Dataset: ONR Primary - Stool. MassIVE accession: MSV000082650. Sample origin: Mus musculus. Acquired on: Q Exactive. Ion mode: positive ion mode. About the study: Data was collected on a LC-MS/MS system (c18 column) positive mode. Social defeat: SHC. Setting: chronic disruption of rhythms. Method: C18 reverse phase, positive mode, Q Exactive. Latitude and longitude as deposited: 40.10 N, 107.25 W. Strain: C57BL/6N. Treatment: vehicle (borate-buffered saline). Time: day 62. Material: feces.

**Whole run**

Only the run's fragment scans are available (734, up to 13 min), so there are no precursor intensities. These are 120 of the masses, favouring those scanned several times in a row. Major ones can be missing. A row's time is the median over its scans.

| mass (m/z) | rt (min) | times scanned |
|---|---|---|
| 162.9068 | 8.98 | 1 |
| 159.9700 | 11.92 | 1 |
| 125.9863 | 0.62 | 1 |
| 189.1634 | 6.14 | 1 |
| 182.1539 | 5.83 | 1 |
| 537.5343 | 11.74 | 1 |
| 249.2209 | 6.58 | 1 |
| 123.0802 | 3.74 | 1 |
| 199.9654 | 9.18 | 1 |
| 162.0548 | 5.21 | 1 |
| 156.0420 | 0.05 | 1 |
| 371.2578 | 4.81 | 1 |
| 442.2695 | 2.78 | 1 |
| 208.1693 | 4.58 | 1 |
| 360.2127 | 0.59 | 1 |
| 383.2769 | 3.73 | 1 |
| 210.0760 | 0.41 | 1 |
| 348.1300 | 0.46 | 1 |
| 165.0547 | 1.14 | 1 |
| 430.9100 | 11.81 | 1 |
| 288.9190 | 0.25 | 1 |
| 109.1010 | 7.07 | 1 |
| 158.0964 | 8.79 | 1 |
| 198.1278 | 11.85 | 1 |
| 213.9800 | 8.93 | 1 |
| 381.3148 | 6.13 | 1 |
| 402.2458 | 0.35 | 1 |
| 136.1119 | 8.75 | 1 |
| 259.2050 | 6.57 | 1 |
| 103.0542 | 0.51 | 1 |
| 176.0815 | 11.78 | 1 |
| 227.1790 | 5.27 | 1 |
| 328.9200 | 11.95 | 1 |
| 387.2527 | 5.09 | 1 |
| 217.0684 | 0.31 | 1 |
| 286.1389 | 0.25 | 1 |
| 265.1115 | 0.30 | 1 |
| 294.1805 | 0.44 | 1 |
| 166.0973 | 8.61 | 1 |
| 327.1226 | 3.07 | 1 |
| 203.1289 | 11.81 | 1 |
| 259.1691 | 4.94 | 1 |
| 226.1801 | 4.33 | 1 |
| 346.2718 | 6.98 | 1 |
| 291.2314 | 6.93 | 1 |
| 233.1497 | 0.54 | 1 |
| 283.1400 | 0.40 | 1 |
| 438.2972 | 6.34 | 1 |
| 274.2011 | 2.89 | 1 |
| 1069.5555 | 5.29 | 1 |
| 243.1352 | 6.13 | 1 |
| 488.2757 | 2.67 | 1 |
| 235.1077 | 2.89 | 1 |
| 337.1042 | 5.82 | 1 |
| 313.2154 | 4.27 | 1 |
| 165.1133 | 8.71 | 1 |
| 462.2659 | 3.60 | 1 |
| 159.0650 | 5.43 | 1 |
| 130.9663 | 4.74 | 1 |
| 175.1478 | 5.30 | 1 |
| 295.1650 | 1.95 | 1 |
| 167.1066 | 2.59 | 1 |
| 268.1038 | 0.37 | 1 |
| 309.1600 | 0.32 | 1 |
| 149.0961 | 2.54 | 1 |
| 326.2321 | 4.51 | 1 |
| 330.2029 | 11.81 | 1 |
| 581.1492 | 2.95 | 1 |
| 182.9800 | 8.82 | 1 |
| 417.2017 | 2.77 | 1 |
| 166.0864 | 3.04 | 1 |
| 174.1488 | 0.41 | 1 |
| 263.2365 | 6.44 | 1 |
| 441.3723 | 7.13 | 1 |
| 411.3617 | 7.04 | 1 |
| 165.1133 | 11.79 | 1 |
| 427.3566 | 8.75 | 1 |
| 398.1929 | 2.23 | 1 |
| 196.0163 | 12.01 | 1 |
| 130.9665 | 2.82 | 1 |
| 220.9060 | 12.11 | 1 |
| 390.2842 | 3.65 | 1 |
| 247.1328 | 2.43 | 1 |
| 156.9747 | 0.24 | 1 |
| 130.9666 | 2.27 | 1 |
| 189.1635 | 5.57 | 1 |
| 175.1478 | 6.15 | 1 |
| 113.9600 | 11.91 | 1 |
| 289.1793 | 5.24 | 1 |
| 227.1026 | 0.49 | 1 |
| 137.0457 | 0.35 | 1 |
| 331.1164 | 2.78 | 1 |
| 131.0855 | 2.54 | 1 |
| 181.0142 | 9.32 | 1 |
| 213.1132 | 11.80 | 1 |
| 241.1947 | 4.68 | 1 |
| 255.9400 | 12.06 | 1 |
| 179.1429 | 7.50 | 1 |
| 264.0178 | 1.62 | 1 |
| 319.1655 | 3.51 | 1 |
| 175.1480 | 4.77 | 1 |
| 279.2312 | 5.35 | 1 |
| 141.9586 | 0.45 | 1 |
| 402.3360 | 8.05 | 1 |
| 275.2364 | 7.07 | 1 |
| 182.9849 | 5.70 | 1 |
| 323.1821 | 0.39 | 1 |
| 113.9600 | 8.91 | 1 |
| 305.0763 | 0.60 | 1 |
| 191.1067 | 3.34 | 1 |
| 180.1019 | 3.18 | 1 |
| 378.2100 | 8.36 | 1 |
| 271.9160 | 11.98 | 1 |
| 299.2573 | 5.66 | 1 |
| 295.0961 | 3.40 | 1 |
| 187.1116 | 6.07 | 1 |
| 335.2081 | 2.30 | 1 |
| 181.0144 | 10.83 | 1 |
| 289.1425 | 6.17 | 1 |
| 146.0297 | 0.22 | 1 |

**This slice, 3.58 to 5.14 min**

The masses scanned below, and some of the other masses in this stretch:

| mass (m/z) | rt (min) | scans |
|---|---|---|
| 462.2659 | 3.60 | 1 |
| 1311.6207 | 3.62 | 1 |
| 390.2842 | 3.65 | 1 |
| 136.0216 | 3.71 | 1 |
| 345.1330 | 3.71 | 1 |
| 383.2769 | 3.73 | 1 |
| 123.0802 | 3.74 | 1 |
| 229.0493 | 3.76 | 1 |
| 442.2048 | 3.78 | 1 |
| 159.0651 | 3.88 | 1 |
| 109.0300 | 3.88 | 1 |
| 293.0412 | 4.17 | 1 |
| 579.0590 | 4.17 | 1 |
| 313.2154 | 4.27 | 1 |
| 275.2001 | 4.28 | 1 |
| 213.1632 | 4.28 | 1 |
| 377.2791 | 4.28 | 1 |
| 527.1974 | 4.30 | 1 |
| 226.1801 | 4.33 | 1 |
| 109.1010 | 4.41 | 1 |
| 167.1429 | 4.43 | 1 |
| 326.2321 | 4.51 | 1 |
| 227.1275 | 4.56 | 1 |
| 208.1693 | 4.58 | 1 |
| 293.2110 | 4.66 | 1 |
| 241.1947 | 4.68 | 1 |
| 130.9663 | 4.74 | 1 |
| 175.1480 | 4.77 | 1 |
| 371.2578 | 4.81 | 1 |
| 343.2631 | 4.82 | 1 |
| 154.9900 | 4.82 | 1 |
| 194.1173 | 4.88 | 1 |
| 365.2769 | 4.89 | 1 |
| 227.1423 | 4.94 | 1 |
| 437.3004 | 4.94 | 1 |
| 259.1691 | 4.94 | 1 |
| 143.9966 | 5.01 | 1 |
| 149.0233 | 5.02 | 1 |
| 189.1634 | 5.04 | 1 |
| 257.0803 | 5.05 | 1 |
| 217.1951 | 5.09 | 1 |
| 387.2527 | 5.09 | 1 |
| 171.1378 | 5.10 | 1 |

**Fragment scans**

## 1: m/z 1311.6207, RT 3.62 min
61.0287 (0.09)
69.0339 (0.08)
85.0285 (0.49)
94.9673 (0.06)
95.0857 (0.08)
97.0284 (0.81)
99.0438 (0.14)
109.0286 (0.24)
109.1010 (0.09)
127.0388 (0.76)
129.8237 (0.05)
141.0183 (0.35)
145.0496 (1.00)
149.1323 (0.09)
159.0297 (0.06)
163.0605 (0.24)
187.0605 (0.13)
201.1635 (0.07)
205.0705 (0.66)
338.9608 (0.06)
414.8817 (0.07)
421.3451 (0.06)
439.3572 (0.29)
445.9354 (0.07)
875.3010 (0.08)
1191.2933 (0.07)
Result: Likely formula C61H98O30 ([M+H]+, ion C61H99O30+).
Assigned peaks: m/z 61.0287 C2H5O2+; m/z 69.0339 C4H5O+; m/z 85.0285 C4H5O2+; m/z 95.0857 C7H11+; m/z 97.0284 C5H5O2+; m/z 99.0438 C5H7O2+; m/z 109.0286 C6H5O2+; m/z 109.1010 C8H13+; m/z 127.0388 C6H7O3+; m/z 141.0183 C6H5O4+; m/z 145.0496 C6H9O4+; m/z 149.1323 C11H17+; m/z 159.0297 C6H7O5+; m/z 163.0605 C6H11O5+; m/z 187.0605 C8H11O5+; m/z 201.1635 C15H21+; m/z 205.0705 C8H13O6+; m/z 421.3451 C30H45O+; m/z 439.3572 C30H47O2+; m/z 875.3010 C35H55O25+

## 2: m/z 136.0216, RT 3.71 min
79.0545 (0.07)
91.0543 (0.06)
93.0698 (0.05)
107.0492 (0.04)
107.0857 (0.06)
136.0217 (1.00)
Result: Ion formula probably C7H6NS+.

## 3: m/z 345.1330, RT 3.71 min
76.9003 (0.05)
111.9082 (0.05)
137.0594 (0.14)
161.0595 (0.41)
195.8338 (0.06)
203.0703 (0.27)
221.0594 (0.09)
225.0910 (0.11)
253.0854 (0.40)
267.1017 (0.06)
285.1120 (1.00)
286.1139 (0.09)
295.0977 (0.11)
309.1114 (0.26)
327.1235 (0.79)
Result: Likely formula C19H20O6 ([M+H]+, ion C19H21O6+).
Assigned peaks: m/z 137.0594 C8H9O2+; m/z 161.0595 C10H9O2+; m/z 203.0703 C12H11O3+; m/z 225.0910 C15H13O2+; m/z 253.0854 C16H13O3+ loss of C3H8O3; m/z 267.1017 C17H15O3+ loss of C2H6O3; m/z 285.1120 C17H17O4+ loss of C2H4O2; m/z 295.0977 C18H15O4+; m/z 309.1114 C19H17O4+ loss of 2 H2O; m/z 327.1235 C19H19O5+ loss of H2O

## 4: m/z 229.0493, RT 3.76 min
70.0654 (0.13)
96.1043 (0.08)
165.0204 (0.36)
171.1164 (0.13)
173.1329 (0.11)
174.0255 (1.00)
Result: Low-mass fragments fit 70.0654 C4H8N+.

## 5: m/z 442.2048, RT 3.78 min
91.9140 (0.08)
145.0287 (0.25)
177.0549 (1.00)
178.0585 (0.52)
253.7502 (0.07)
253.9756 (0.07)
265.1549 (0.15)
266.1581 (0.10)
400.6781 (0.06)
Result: Tentatively Diferuloyl putrescine, COc1cc(C=CC(=O)NCCCCNC(=O)C=Cc2ccc(O)c(OC)c2)ccc1O (C24H28N2O6, [M+H]+). The selected precursor is its M+1 isotope peak.

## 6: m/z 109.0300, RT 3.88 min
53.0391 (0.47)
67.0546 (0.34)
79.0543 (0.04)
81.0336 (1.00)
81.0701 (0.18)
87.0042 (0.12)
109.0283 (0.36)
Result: Likely formula C6H4O2 ([M+H]+, ion C6H5O2+).
Candidates for C6H4O2 [M+H]+, with the chance of each: 1,4-benzoquinone, O=C1C=CC(=O)C=C1, p=34%; 1,2-Benzoquinone, O=C1C=CC=CC1=O, p=7%; 7-oxabicyclo[2.2.1]hepta-3,5-dien-2-one, O=C1C=C2C=CC1O2, p=4%; not listed, p=55%
Assigned peaks: m/z 53.0391 C4H5+ loss of C2O2; m/z 81.0336 C5H5O+ loss of CO; m/z 109.0283 C6H5O2+ precursor

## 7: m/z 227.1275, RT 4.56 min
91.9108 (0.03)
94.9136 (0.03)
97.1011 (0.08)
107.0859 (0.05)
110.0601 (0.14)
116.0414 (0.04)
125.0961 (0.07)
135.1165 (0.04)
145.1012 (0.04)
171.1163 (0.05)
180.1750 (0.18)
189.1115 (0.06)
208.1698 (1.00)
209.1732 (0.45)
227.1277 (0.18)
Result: Ion formula C12H19O4+; adduct and structure open. This scan alone may not settle the call. Some main peaks are unassigned, so the spectrum may be mixed.

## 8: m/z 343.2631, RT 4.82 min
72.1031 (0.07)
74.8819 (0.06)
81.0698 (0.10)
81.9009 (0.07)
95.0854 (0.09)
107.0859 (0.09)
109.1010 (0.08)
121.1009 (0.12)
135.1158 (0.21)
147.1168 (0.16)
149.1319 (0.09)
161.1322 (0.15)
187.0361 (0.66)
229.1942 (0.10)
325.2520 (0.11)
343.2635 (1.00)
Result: Ion formula probably C23H35O2+. This ion alone may not settle the call.
Assigned peaks: m/z 81.0698 C6H9+; m/z 95.0854 C7H11+; m/z 107.0859 C8H11+; m/z 109.1010 C8H13+; m/z 121.1009 C9H13+; m/z 147.1168 C11H15+; m/z 149.1319 C11H17+; m/z 161.1322 C12H17+; m/z 229.1942 C17H25+; m/z 325.2520 C23H33O+ loss of H2O; m/z 343.2635 C23H35O2+ precursor

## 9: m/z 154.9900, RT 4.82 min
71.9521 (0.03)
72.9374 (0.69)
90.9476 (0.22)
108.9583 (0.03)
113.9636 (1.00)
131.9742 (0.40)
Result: Reads as inorganic or metal-containing ion.

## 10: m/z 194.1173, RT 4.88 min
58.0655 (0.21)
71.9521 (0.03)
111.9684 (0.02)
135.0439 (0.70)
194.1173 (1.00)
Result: Tentatively (4-carboxyphenyl)methyl-trimethylazanium, C[N+](C)(C)Cc1ccc(C(=O)O)cc1 (C11H16NO2, [M]+).
Candidates for C11H16NO2 [M]+, with the chance of each: (4-carboxyphenyl)methyl-trimethylazanium, C[N+](C)(C)Cc1ccc(C(=O)O)cc1, p=58%; (3-carboxyphenyl)methyl-trimethylazanium, C[N+](C)(C)Cc1cccc(C(=O)O)c1, p=6%; not listed, p=36%
Assigned peaks: m/z 58.0655 C3H8N+; m/z 135.0439 C8H7O2+ loss of C3H9N; m/z 194.1173 C11H16NO2+ precursor

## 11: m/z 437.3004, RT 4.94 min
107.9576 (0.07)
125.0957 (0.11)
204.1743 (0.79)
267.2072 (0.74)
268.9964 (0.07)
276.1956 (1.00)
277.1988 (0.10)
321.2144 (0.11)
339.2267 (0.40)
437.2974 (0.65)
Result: Candidate ion formulas, none certain: C24H41N2O5+ 0.83. If right, neutral C24H40N2O5, [M+H]+. Under C24H41N2O5+: assigned ions: 339.2267 C18H31N2O4+, 276.1956 C17H26NO2+, 267.2072 C15H27N2O2+, 204.1743 C14H22N+, 125.0957 C8H13O+.

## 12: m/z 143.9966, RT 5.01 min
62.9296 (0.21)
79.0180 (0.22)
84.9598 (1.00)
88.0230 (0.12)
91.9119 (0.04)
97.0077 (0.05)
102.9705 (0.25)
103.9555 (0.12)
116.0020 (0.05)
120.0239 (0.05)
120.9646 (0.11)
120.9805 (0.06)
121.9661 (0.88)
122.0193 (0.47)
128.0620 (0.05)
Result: Reads as inorganic or metal-containing ion. This scan alone may not settle the call.

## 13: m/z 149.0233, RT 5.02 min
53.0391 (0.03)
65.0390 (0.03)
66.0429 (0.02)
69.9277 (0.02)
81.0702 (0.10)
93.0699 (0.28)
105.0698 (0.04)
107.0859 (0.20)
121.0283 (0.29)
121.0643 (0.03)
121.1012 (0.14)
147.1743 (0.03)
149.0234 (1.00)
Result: Ion formula C8H5O3+; adduct and structure open.

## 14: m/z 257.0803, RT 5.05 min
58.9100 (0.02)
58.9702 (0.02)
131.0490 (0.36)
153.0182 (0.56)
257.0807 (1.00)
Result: [M+H]+ of C15H12O4; a weak lead is Pinocembrin, O=C1CC(c2ccccc2)Oc2cc(O)cc(O)c21 or something close to it.
Candidates for C15H12O4 [M+H]+, with the chance of each: Pinocembrin, O=C1CC(c2ccccc2)Oc2cc(O)cc(O)c21, p=44%; Pinocembrin chalcone, O=C(C=Cc1ccccc1)c1c(O)cc(O)cc1O, p=12%; 3-phenyl-1-(2,3,4-trihydroxyphenyl)prop-2-en-1-one, O=C(C=Cc1ccccc1)c1ccc(O)c(O)c1O, p=4%; not listed, p=40%
Assigned peaks: m/z 131.0490 C9H7O+; m/z 153.0182 C7H5O4+; m/z 257.0807 C15H13O4+ precursor

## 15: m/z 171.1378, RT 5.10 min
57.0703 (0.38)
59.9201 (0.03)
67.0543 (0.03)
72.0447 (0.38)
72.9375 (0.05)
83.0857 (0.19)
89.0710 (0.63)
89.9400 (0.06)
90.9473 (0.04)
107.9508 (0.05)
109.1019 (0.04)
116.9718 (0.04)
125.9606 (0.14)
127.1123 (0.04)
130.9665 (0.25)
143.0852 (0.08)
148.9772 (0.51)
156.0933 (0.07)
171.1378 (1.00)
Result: Ion formula C10H19O2+; adduct and structure open. This scan alone may not settle the call.

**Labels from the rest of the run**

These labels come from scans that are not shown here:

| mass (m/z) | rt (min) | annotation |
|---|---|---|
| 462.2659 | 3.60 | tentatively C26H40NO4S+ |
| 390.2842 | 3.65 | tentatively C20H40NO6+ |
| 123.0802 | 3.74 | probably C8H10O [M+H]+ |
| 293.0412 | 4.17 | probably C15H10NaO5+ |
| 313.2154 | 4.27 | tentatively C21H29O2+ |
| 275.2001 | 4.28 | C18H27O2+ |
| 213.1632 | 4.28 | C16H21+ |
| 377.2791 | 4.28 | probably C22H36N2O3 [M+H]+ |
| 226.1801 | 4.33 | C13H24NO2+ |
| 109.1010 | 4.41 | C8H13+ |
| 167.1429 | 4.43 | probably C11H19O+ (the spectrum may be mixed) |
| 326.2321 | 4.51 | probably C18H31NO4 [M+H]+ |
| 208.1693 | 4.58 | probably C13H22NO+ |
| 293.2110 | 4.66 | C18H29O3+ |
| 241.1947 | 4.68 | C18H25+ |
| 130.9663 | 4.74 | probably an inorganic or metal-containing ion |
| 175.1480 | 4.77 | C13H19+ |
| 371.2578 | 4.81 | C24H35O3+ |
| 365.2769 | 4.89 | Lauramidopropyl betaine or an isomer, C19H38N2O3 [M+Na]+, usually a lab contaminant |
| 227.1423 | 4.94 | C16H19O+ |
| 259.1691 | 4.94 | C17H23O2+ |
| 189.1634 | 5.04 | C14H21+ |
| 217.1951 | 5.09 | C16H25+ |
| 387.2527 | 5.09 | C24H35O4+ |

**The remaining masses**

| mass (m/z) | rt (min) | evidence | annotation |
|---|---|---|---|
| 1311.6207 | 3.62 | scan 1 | probably C61H98O30 [M+H]+ |
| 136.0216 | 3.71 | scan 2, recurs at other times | tentatively C7H6NS+ (perhaps background, or a peak's tail) |
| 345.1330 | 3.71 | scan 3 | probably C19H20O6 [M+H]+ |
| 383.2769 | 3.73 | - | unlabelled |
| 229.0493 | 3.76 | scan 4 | unlabelled |
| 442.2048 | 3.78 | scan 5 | perhaps an isotope peak of C24H29N2O6+ |
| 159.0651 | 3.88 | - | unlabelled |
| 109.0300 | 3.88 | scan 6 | probably C6H4O2 [M+H]+ |
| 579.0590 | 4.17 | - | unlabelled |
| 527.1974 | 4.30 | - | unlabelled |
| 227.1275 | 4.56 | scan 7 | probably C12H19O4+ (the spectrum may be mixed) |
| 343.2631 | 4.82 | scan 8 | tentatively C23H35O2+ |
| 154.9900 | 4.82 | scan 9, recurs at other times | probably an inorganic or metal-containing ion (perhaps background, or a peak's tail) |
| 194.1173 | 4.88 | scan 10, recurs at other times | tentatively (4-carboxyphenyl)methyl-trimethylazanium, C11H16NO2 [M]+, usually a lab contaminant (perhaps background, or a peak's tail) |
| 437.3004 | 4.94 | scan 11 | unlabelled |
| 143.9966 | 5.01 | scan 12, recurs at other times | probably an inorganic or metal-containing ion (perhaps background, or a peak's tail) |
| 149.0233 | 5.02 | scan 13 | probably C8H5O3+ |
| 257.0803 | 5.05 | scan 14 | tentatively Pinocembrin or an isomer, C15H12O4 [M+H]+ |
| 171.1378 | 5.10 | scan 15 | probably C10H19O2+ |